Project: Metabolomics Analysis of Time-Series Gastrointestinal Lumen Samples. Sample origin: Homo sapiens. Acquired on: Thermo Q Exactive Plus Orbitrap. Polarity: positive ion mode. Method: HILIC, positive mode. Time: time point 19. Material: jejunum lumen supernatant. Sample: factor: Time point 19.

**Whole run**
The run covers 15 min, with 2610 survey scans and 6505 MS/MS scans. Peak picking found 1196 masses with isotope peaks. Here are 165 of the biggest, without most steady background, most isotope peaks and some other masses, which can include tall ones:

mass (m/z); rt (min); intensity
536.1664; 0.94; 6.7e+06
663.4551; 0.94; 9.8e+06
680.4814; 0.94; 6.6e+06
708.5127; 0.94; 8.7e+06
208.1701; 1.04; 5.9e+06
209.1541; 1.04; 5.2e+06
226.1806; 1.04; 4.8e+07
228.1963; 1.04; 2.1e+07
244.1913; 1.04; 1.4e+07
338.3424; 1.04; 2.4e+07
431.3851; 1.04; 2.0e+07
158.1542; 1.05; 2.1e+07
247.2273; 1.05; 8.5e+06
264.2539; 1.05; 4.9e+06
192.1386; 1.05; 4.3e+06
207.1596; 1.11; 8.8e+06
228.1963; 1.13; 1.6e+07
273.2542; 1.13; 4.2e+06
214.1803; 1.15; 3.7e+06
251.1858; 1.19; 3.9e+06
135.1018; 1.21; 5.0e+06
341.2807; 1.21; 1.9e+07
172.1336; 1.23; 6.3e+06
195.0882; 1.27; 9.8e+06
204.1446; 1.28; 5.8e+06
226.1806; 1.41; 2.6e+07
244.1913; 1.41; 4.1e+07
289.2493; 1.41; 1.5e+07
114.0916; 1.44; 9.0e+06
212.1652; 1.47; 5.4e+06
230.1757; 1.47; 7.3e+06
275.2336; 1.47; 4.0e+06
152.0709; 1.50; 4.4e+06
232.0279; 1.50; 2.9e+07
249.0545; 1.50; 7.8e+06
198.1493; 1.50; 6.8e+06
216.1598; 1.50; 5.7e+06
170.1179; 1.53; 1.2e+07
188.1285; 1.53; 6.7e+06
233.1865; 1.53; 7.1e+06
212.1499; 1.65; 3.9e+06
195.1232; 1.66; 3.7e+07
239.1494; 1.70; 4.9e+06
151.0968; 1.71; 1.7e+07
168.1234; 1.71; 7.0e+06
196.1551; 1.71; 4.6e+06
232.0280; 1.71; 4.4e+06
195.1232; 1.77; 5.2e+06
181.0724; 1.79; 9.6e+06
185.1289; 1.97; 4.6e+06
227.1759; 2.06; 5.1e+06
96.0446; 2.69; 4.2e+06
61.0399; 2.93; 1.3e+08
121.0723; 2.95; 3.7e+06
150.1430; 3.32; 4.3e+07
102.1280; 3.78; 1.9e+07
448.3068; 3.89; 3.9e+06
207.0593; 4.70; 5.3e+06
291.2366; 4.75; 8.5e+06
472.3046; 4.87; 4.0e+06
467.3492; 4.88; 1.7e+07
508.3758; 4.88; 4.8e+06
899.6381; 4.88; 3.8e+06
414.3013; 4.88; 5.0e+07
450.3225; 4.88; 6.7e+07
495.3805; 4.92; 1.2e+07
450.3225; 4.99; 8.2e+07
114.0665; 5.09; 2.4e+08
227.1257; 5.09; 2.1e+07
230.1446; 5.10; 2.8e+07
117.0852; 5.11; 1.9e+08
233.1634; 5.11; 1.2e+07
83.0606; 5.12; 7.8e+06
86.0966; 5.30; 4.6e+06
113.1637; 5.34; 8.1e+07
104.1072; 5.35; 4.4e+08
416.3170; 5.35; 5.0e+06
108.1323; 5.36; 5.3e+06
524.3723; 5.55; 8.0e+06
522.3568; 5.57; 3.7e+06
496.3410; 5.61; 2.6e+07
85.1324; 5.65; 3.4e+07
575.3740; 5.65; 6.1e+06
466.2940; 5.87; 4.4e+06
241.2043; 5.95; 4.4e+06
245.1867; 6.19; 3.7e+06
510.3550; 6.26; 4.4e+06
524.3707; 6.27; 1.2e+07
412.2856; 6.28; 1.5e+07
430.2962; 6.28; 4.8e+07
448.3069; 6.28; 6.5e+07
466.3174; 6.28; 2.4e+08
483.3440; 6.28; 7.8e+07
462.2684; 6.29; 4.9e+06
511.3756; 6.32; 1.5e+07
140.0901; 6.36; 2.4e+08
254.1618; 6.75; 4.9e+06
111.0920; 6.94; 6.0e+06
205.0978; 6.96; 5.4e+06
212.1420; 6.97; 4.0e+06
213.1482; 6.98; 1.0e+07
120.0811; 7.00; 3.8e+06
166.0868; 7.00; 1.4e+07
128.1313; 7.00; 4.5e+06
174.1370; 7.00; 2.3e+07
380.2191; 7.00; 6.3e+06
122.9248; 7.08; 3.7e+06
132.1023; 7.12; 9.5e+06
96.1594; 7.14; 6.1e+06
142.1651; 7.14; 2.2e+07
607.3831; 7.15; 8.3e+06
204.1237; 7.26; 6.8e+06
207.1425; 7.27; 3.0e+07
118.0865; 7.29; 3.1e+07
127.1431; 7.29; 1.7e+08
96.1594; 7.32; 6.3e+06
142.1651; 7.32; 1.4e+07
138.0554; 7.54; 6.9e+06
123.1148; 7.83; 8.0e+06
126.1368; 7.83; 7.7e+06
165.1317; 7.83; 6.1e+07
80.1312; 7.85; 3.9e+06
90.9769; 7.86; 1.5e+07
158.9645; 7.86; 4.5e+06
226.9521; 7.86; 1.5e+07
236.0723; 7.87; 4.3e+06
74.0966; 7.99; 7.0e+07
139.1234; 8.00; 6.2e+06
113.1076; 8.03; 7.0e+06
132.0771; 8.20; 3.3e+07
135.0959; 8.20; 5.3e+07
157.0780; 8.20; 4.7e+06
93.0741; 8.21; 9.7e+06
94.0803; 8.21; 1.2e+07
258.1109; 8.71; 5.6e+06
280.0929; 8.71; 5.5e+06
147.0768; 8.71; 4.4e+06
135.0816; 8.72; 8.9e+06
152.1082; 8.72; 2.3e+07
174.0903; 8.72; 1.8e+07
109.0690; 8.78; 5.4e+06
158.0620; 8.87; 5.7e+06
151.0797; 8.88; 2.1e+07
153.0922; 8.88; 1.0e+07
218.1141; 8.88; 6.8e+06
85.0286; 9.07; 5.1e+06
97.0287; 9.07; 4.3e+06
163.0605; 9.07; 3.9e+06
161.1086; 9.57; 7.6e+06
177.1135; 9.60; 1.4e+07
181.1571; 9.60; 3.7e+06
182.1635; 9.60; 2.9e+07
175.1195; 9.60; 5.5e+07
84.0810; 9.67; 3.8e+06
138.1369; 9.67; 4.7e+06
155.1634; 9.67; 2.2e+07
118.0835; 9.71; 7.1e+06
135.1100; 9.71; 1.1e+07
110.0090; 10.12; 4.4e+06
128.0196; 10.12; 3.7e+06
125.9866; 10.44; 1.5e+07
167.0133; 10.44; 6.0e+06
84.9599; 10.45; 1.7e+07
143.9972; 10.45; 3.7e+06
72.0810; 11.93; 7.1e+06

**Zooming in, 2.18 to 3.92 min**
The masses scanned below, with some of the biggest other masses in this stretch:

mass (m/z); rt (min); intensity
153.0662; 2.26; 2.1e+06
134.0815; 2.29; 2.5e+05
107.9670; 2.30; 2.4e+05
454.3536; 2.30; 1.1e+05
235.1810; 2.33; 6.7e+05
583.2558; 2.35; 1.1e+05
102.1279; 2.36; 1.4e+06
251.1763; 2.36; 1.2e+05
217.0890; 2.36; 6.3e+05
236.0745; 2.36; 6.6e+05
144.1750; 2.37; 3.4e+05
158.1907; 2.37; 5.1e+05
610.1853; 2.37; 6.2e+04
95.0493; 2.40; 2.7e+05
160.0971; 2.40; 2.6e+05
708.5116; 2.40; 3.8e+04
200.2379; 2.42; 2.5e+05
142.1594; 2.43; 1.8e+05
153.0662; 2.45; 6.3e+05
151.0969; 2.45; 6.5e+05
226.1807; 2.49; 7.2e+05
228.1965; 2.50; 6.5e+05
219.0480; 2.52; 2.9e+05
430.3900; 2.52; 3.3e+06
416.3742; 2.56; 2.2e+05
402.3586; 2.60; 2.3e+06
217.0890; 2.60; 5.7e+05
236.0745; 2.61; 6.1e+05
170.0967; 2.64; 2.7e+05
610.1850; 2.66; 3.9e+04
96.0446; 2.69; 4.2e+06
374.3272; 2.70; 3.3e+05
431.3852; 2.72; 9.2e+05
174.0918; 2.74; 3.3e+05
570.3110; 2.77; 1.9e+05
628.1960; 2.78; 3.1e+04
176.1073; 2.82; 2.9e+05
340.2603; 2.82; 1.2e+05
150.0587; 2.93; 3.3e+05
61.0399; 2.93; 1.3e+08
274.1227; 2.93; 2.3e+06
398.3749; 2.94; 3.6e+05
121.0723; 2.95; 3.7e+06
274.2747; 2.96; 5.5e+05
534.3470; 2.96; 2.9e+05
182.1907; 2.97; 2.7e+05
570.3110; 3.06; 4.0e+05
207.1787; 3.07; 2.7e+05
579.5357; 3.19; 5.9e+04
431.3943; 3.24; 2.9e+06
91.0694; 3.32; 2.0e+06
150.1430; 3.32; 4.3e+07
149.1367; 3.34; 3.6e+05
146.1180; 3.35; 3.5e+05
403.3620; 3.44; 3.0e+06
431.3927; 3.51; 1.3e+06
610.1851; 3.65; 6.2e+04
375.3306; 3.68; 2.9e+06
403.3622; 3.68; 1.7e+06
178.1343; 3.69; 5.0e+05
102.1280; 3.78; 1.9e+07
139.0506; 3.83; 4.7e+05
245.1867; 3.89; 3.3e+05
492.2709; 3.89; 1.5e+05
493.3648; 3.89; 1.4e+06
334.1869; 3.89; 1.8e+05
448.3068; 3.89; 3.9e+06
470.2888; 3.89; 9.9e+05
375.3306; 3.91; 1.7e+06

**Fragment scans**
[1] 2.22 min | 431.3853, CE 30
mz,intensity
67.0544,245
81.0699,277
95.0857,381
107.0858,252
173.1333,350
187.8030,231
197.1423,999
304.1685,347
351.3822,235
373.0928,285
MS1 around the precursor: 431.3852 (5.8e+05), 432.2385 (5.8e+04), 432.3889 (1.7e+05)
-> By mass alone: 173.1333 C13H17+, 107.0858 C8H11+, 95.0857 C7H11+, 81.0699 C6H9+, 67.0544 C5H7+.

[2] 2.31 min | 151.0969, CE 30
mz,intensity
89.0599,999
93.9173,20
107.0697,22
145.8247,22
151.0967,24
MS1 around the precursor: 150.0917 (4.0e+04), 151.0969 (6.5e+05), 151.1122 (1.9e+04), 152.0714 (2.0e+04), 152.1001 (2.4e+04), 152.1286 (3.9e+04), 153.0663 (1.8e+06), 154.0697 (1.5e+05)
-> Likely formula C6H14O4 ([M+H]+, ion C6H15O4+). Estimated probability 0.80.
Candidates for C6H14O4 [M+H]+, with the chance of each:
Triethylene glycol, OCCOCCOCCO 0.11
not listed 0.89
Fragment ions:
89.0599 = C4H9O2+
151.0967 = C6H15O4+ (precursor)

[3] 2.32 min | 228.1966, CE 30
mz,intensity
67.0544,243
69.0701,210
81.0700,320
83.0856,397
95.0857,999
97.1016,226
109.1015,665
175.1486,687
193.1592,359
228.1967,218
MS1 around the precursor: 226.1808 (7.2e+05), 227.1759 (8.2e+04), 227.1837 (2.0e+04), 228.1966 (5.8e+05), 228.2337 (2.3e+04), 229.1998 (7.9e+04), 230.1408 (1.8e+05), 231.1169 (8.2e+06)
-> Ion formula C13H26NO2+; adduct and structure open. Estimated probability 1.00.
Fragment ions:
67.0544 = C5H7+
69.0701 = C5H9+
81.0700 = C6H9+
83.0856 = C6H11+
95.0857 = C7H11+
97.1016 = C7H13+
109.1015 = C8H13+
175.1486 = C13H19+
193.1592 = C13H21O+
228.1967 = C13H26NO2+ (precursor)

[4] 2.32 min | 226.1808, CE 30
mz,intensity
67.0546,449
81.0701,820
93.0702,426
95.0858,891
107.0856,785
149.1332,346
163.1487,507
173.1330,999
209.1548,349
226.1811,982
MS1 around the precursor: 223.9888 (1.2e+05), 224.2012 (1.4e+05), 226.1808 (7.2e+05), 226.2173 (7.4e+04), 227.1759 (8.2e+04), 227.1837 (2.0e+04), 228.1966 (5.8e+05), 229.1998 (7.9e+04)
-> Ion formula C13H24NO2+; adduct and structure open. Estimated probability 1.00.
Fragment ions:
67.0546 = C5H7+
81.0701 = C6H9+
93.0702 = C7H9+
95.0858 = C7H11+
107.0856 = C8H11+
149.1332 = C11H17+
163.1487 = C12H19+
173.1330 = C13H17+
209.1548 = C13H21O2+
226.1811 = C13H24NO2+ (precursor)

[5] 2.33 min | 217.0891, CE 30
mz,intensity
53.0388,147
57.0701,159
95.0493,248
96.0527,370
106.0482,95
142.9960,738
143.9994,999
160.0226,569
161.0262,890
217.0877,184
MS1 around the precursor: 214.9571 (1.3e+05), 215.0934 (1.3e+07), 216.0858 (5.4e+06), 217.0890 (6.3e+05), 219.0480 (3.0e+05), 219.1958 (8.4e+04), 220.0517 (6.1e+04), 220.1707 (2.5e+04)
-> Reads as magnesium adduct ion (MgC4H16N3O4Na+). Estimated probability 0.55.

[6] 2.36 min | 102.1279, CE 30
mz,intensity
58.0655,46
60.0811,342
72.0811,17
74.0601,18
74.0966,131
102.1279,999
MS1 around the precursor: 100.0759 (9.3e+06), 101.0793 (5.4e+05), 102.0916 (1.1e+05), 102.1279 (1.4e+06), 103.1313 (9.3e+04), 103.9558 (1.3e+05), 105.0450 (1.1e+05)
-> Ion formula C6H16N+; adduct and structure open. Estimated probability 1.00. Class: Organonitrogen compounds.
Fragment ions:
58.0655 = C3H8N+
60.0811 = C3H10N+
72.0811 = C4H10N+
74.0966 = C4H12N+
102.1279 = C6H16N+ (precursor)

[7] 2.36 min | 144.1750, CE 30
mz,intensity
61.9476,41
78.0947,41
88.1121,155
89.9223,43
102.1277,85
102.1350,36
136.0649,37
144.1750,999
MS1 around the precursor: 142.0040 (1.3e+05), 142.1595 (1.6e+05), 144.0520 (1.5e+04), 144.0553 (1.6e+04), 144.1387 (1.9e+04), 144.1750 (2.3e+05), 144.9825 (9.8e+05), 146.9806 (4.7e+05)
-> Likely formula C9H21N ([M+H]+, ion C9H22N+). Estimated probability 0.96.
Candidates, with the chance of each:
Tripropylamine, CCCN(CCC)CCC as [M+H]+ 0.28
butan-2-yl-dimethyl-propan-2-ylazanium, CCC(C)[N+](C)(C)C(C)C as [M]+ 0.03
not listed 0.69
Fragment ions:
88.1121 = C5H14N+
102.1277 = C6H16N+
144.1750 = C9H22N+ (precursor)

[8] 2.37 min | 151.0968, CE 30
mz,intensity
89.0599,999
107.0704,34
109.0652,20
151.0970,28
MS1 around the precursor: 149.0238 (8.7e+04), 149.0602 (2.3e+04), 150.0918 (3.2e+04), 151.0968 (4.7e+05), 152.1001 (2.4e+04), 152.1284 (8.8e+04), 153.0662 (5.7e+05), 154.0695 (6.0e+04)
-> Likely formula C6H14O4 ([M+H]+, ion C6H15O4+). Estimated probability 0.77.
Candidates for C6H14O4 [M+H]+, with the chance of each:
Triethylene glycol, OCCOCCOCCO 0.41
not listed 0.59
Fragment ions:
89.0599 = C4H9O2+
151.0970 = C6H15O4+ (precursor)

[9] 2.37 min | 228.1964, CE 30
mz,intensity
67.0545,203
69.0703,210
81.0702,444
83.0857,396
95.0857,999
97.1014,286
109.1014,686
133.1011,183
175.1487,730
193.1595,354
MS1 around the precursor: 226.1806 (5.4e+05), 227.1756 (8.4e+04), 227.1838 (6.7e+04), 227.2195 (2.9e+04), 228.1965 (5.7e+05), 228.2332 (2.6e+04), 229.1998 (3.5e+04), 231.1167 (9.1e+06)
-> Ion formula C13H26NO2+; adduct and structure open. Estimated probability 1.00.
Fragment ions:
67.0545 = C5H7+
69.0703 = C5H9+
81.0702 = C6H9+
83.0857 = C6H11+
95.0857 = C7H11+
97.1014 = C7H13+
109.1014 = C8H13+
133.1011 = C10H13+
175.1487 = C13H19+
193.1595 = C13H21O+

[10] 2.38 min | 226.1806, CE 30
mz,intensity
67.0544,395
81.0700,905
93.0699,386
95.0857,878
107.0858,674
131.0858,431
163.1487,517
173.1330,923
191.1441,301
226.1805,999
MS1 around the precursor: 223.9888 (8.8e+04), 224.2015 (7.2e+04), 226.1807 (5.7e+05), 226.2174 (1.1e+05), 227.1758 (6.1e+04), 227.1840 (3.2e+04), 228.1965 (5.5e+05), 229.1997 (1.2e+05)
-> Level 3: related to the [M+H-H2O]+ ion of Brassylic acid, O=C(O)CCCCCCCCCCCC(=O)O, with +HN -O (-0.9840 Da). 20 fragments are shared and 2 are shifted. Ion formula C13H24NO2+. Probably O replaced by NH (such as acid to amide); the site is not known. The link is tentative.
Fragment ions:
81.0700 = C6H9+
93.0699 = C7H9+
95.0857 = C7H11+
107.0858 = C8H11+
131.0858 = C10H11+
163.1487 = C12H19+
173.1330 = C13H17+
191.1441 = C13H19O+
226.1805 = C13H24NO2+ (precursor)

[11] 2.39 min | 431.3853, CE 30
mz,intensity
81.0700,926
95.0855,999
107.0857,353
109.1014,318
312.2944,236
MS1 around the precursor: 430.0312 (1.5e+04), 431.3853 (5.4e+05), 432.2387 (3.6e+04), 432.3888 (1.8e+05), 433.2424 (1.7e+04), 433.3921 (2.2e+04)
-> Ranked ion formulas (unconfirmed): C24H51N2O4+, score 0.40. By mass alone: 109.1014 C8H13+, 107.0857 C8H11+, 95.0855 C7H11+, 81.0700 C6H9+.

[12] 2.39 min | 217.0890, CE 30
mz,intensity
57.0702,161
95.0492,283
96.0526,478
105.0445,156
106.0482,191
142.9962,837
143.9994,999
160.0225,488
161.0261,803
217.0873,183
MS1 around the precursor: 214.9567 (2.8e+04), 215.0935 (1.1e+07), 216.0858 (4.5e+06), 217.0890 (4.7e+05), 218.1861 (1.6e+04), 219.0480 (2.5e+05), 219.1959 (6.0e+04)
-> Reads as magnesium adduct ion (MgC4H16N3O4Na+). Estimated probability 0.55.

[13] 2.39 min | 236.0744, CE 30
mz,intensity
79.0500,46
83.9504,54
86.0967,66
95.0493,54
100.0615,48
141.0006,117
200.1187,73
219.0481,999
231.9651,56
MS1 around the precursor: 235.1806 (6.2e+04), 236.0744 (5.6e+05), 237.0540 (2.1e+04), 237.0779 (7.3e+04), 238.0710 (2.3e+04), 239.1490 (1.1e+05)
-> [M+NH4]+ of C12H10O2S: Diphenylsulfone, O=S(=O)(c1ccccc1)c1ccccc1. Estimated probability 0.93. Class: Benzene and substituted derivatives.
Candidates for C12H10O2S [M+NH4]+, with the chance of each:
Diphenylsulfone, O=S(=O)(c1ccccc1)c1ccccc1 0.93
not listed 0.07
Fragment ions:
95.0493 = C6H7O+
141.0006 = C6H5O2S+ (piece *S(=O)(=O)c1ccccc1)
219.0481 = C12H11O2S+

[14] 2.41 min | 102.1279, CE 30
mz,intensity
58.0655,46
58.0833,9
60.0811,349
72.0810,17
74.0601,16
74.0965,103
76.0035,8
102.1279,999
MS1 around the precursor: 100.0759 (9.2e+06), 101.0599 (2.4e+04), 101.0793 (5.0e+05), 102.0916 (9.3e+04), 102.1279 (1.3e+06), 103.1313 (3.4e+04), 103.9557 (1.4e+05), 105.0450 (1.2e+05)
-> Ion formula C6H16N+; adduct and structure open. Estimated probability 1.00.
Fragment ions:
58.0655 = C3H8N+
60.0811 = C3H10N+
72.0810 = C4H10N+
74.0965 = C4H12N+
102.1279 = C6H16N+ (precursor)

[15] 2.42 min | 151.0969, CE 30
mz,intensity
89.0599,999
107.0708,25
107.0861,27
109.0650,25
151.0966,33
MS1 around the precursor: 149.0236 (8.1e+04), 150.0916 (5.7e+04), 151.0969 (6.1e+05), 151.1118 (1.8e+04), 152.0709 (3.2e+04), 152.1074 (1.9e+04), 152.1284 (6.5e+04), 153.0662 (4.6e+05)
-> Likely formula C6H14O4 ([M+H]+, ion C6H15O4+). Estimated probability 0.85.
Candidates for C6H14O4 [M+H]+, with the chance of each:
Triethylene glycol, OCCOCCOCCO 0.41
not listed 0.59
Fragment ions:
89.0599 = C4H9O2+
151.0966 = C6H15O4+ (precursor)

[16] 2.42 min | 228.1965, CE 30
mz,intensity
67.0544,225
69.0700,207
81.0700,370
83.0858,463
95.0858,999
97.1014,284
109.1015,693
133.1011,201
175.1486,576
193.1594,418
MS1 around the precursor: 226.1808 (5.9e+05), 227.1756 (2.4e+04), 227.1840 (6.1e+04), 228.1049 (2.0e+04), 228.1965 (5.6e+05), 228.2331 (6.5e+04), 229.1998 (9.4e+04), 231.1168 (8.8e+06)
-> Ion formula C13H26NO2+; adduct and structure open. Estimated probability 1.00.
Fragment ions:
67.0544 = C5H7+
69.0700 = C5H9+
81.0700 = C6H9+
83.0858 = C6H11+
95.0858 = C7H11+
97.1014 = C7H13+
109.1015 = C8H13+
133.1011 = C10H13+
175.1486 = C13H19+
193.1594 = C13H21O+

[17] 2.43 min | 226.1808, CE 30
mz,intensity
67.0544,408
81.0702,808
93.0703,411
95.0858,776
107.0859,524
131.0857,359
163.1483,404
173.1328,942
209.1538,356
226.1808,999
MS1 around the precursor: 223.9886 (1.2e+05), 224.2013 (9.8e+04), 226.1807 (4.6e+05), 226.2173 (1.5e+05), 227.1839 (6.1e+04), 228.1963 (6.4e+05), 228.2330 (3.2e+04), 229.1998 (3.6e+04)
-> Ion formula C13H24NO2+; adduct and structure open. Estimated probability 1.00.
Fragment ions:
67.0544 = C5H7+
81.0702 = C6H9+
93.0703 = C7H9+
95.0858 = C7H11+
107.0859 = C8H11+
131.0857 = C10H11+
163.1483 = C12H19+
173.1328 = C13H17+
209.1538 = C13H21O2+
226.1808 = C13H24NO2+ (precursor)

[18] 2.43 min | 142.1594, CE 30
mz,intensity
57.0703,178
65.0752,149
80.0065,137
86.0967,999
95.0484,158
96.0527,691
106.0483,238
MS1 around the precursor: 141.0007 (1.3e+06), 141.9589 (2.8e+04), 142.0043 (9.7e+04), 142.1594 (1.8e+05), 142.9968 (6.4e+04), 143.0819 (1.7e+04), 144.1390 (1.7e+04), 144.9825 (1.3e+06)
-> Ion formula C9H20N+; adduct and structure open. Some main peaks are unassigned, so the spectrum may be mixed.

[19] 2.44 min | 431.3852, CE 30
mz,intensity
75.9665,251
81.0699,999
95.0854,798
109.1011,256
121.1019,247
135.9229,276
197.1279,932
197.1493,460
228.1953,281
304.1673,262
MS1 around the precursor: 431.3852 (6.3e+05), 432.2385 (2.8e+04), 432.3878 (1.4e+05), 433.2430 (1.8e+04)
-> By mass alone: 121.1019 C9H13+, 109.1011 C8H13+, 95.0854 C7H11+, 81.0699 C6H9+.

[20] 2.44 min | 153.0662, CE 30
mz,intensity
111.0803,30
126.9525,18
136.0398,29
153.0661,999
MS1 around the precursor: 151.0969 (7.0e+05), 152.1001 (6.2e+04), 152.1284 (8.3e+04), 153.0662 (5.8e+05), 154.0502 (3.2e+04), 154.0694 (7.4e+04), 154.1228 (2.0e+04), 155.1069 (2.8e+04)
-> Ion formula C7H9N2O2+; adduct and structure open.

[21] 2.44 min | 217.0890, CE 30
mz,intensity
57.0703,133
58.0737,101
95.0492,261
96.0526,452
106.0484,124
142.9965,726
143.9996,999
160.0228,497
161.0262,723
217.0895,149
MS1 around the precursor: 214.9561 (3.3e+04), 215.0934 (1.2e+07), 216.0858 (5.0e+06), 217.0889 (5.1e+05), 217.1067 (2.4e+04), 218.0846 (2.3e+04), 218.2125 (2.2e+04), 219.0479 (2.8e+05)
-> Reads as magnesium adduct ion (MgC4H16N3O4Na+). Estimated probability 0.55.

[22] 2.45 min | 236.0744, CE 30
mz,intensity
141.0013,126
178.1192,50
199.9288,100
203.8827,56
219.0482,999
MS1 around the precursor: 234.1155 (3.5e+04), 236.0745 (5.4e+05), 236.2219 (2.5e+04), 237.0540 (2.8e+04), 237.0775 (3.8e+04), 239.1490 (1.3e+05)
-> Ion formula probably C12H14NO2S+. Estimated probability 0.68.
Fragment ions:
141.0013 = C6H5O2S+
219.0482 = C12H11O2S+

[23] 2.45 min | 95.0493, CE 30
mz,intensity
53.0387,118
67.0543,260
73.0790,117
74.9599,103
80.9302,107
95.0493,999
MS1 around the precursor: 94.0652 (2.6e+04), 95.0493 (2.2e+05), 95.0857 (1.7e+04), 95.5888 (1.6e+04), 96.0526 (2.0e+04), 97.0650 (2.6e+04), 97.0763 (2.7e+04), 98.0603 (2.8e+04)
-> Ion formula C6H7O+; adduct and structure open. Estimated probability 0.96.
Fragment ions:
53.0387 = C4H5+
67.0543 = C5H7+
95.0493 = C6H7O+ (precursor)

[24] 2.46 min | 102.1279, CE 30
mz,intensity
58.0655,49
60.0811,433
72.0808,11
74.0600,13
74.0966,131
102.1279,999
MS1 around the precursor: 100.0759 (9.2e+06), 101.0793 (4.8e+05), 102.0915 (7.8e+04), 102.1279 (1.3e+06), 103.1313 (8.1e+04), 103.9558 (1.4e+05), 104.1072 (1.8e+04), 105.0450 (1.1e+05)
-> Ion formula C6H16N+; adduct and structure open. Estimated probability 1.00. Class: Organonitrogen compounds.
Fragment ions:
58.0655 = C3H8N+
60.0811 = C3H10N+
74.0966 = C4H12N+
102.1279 = C6H16N+ (precursor)

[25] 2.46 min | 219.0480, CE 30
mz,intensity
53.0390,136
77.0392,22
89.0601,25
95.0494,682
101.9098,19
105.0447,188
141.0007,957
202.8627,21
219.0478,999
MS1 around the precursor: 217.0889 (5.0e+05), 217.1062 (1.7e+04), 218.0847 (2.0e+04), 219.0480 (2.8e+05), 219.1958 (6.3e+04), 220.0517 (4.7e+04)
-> Likely formula C12H10O2S ([M+H]+, ion C12H11O2S+). Estimated probability 1.00.
Candidates for C12H10O2S [M+H]+, with the chance of each:
Diphenylsulfone, O=S(=O)(c1ccccc1)c1ccccc1 0.45
not listed 0.55
Fragment ions:
53.0390 = C4H5+
95.0494 = C6H7O+
141.0007 = C6H5O2S+
219.0478 = C12H11O2S+ (precursor)

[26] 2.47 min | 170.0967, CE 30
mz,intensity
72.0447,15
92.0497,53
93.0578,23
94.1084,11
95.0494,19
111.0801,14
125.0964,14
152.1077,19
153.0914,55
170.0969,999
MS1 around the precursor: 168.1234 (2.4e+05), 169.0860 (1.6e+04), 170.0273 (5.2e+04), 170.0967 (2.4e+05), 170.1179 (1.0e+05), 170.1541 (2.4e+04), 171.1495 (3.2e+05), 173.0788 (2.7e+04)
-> Ion formula C12H12N+; adduct and structure open.

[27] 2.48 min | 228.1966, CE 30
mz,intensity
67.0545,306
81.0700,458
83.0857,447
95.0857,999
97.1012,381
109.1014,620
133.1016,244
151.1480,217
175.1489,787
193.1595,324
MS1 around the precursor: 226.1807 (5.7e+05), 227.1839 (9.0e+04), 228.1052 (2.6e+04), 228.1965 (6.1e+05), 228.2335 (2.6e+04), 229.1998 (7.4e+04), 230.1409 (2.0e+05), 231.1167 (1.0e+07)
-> Ion formula C13H26NO2+; adduct and structure open. Estimated probability 1.00.
Fragment ions:
67.0545 = C5H7+
81.0700 = C6H9+
83.0857 = C6H11+
95.0857 = C7H11+
97.1012 = C7H13+
109.1014 = C8H13+
133.1016 = C10H13+
151.1480 = C11H19+
175.1489 = C13H19+
193.1595 = C13H21O+

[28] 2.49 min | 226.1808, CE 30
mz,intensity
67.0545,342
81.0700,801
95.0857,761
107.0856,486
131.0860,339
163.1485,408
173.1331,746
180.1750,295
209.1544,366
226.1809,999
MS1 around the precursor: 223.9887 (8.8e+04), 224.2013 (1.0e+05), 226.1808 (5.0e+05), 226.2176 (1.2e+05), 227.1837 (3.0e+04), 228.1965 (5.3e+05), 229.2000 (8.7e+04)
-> Ion formula C13H24NO2+; adduct and structure open. Estimated probability 1.00.
Fragment ions:
67.0545 = C5H7+
81.0700 = C6H9+
95.0857 = C7H11+
107.0856 = C8H11+
131.0860 = C10H11+
163.1485 = C12H19+
173.1331 = C13H17+
180.1750 = C12H22N+
209.1544 = C13H21O2+
226.1809 = C13H24NO2+ (precursor)

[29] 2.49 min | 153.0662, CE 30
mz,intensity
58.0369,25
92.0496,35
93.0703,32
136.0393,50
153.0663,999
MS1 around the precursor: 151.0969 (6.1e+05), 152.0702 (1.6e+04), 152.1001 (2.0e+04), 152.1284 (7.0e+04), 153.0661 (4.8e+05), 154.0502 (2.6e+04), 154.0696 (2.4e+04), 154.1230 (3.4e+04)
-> [M+H]+ of C7H8N2O2: N1-Methyl-4-pyridone-3-carboxamide, Cn1ccc(=O)c(C(N)=O)c1. Estimated probability 0.90.
Candidates for C7H8N2O2 [M+H]+, with the chance of each:
N1-Methyl-4-pyridone-3-carboxamide, Cn1ccc(=O)c(C(N)=O)c1 0.90
not listed 0.10
Fragment ions:
92.0496 = C6H6N+
136.0393 = C7H6NO2+
153.0663 = C7H9N2O2+ (precursor)

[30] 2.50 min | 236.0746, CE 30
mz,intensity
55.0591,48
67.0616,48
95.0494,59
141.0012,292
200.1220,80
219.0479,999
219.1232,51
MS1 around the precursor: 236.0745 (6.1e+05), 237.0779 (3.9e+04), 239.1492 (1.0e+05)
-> [M+NH4]+ of C12H10O2S: Diphenylsulfone, O=S(=O)(c1ccccc1)c1ccccc1. Estimated probability 0.95.
Candidates for C12H10O2S [M+NH4]+, with the chance of each:
Diphenylsulfone, O=S(=O)(c1ccccc1)c1ccccc1 0.95
not listed 0.05
Fragment ions:
95.0494 = C6H7O+
141.0012 = C6H5O2S+ (piece *S(=O)(=O)c1ccccc1)
219.0479 = C12H11O2S+

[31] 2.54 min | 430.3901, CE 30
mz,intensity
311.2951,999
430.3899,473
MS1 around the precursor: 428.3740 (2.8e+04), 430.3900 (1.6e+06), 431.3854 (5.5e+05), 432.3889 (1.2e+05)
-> Ion formula C25H52NO4+; adduct and structure open. Estimated probability 0.93.
Candidates for C25H52NO4 [M]+, with the chance of each:
bis(2-hydroxyethyl)-methyl-(2-octadecanoyloxyethyl)azanium, CCCCCCCCCCCCCCCCCC(=O)OCC[N+](C)(CCO)CCO 0.36
not listed 0.64
Fragment ions:
311.2951 = C20H39O2+
430.3899 = C25H52NO4+ (precursor)

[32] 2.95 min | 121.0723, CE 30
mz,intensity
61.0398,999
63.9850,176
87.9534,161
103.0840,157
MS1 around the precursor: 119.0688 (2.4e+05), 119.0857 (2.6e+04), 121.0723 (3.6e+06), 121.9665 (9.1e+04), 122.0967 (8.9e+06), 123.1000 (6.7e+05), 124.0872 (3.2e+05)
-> Ion formula C2H9N4O2+; adduct and structure open. Estimated probability 0.92.

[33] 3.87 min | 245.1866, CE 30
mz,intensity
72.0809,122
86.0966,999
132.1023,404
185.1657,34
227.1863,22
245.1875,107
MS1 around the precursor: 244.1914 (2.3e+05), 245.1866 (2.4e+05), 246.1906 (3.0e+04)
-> Likely formula C12H24N2O3 ([M+H]+, ion C12H25N2O3+). Estimated probability 0.96. Class: Carboxylic acids and derivatives.
Candidates for C12H24N2O3 [M+H]+, with the chance of each:
Isoleucylisoleucine, CCC(C)C(N)C(=O)NC(C(=O)O)C(C)CC 0.06
Leucylleucine, CC(C)CC(N)C(=O)NC(CC(C)C)C(=O)O 0.05
H-Leu-Ile-OH, CCC(C)C(NC(=O)C(N)CC(C)C)C(=O)O 0.05
H-Ile-Leu-OH, CCC(C)C(N)C(=O)NC(CC(C)C)C(=O)O 0.04
not listed 0.80
Fragment ions:
72.0809 = C4H10N+
86.0966 = C5H12N+
132.1023 = C6H14NO2+
245.1875 = C12H25N2O3+ (precursor)

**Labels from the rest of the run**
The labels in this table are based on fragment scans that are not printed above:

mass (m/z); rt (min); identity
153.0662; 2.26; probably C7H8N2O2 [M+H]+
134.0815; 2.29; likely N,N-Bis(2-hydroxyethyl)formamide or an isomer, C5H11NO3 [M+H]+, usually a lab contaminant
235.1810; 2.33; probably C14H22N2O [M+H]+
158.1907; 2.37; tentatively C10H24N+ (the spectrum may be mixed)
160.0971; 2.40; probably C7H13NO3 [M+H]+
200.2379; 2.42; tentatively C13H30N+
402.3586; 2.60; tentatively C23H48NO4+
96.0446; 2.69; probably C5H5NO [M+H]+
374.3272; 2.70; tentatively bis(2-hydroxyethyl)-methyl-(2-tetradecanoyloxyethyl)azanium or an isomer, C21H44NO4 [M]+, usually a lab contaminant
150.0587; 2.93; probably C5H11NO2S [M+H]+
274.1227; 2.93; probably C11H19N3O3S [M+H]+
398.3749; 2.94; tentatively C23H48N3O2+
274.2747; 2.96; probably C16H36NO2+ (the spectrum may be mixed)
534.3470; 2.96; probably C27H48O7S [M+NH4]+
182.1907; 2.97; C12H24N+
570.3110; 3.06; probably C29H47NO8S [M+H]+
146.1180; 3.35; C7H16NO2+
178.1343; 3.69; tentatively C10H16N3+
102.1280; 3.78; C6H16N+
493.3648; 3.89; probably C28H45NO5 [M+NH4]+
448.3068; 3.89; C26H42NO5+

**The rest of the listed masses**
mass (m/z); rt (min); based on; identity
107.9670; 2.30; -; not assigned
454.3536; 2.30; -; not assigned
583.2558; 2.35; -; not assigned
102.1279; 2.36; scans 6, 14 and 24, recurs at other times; C6H16N+ (perhaps background, or a peak's tail)
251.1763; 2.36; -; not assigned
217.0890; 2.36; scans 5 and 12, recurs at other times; probably a magnesium adduct ion (perhaps background, or a peak's tail)
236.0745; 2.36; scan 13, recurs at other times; Diphenylsulfone, C12H10O2S [M+NH4]+, usually a lab contaminant (perhaps background, or a peak's tail)
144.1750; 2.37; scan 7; probably C9H21N [M+H]+
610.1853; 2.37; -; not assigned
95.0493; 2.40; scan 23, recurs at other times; C6H7O+ (perhaps background, or a peak's tail)
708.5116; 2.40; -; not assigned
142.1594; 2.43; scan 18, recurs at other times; probably C9H20N+ (the spectrum may be mixed) (perhaps background, or a peak's tail)
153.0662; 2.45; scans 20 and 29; N1-Methyl-4-pyridone-3-carboxamide, C7H8N2O2 [M+H]+
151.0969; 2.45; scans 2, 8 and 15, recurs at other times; probably C6H14O4 [M+H]+ (perhaps background, or a peak's tail)
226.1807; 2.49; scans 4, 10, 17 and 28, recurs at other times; C13H24NO2+ (perhaps background, or a peak's tail)
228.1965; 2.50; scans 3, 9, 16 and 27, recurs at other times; C13H26NO2+ (perhaps background, or a peak's tail)
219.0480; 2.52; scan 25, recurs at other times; probably C12H10O2S [M+H]+ (perhaps background, or a peak's tail)
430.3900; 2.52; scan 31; C25H52NO4+
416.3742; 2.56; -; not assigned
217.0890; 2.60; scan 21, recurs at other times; probably a magnesium adduct ion (perhaps background, or a peak's tail)
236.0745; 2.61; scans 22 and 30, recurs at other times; Diphenylsulfone, C12H10O2S [M+NH4]+, usually a lab contaminant (perhaps background, or a peak's tail)
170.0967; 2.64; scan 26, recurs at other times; probably C12H12N+ (perhaps background, or a peak's tail)
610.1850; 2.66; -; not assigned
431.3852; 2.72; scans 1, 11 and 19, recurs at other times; not assigned (perhaps background, or a peak's tail)
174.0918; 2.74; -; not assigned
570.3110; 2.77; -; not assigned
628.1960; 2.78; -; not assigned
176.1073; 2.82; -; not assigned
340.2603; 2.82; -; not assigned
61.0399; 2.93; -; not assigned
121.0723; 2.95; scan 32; C2H9N4O2+
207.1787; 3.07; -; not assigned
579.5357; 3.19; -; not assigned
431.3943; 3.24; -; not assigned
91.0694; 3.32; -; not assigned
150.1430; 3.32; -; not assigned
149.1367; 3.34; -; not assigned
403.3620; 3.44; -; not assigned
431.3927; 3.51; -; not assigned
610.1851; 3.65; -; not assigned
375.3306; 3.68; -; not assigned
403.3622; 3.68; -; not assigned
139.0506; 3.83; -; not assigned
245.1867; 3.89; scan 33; probably C12H24N2O3 [M+H]+
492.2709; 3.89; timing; probably [M+2Na-H]+ of the molecule that gives 448.3068 (C26H41NO5)
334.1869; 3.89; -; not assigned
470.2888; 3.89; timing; probably [M+Na]+ of the molecule that gives 448.3068 (C26H41NO5)
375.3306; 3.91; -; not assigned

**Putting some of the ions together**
- At 3.89 min, 3 masses probably come from one molecule, C26H41NO5: 448.3068 [M+H]+, 470.2888 [M+Na]+ and 492.2709 [M+2Na-H]+.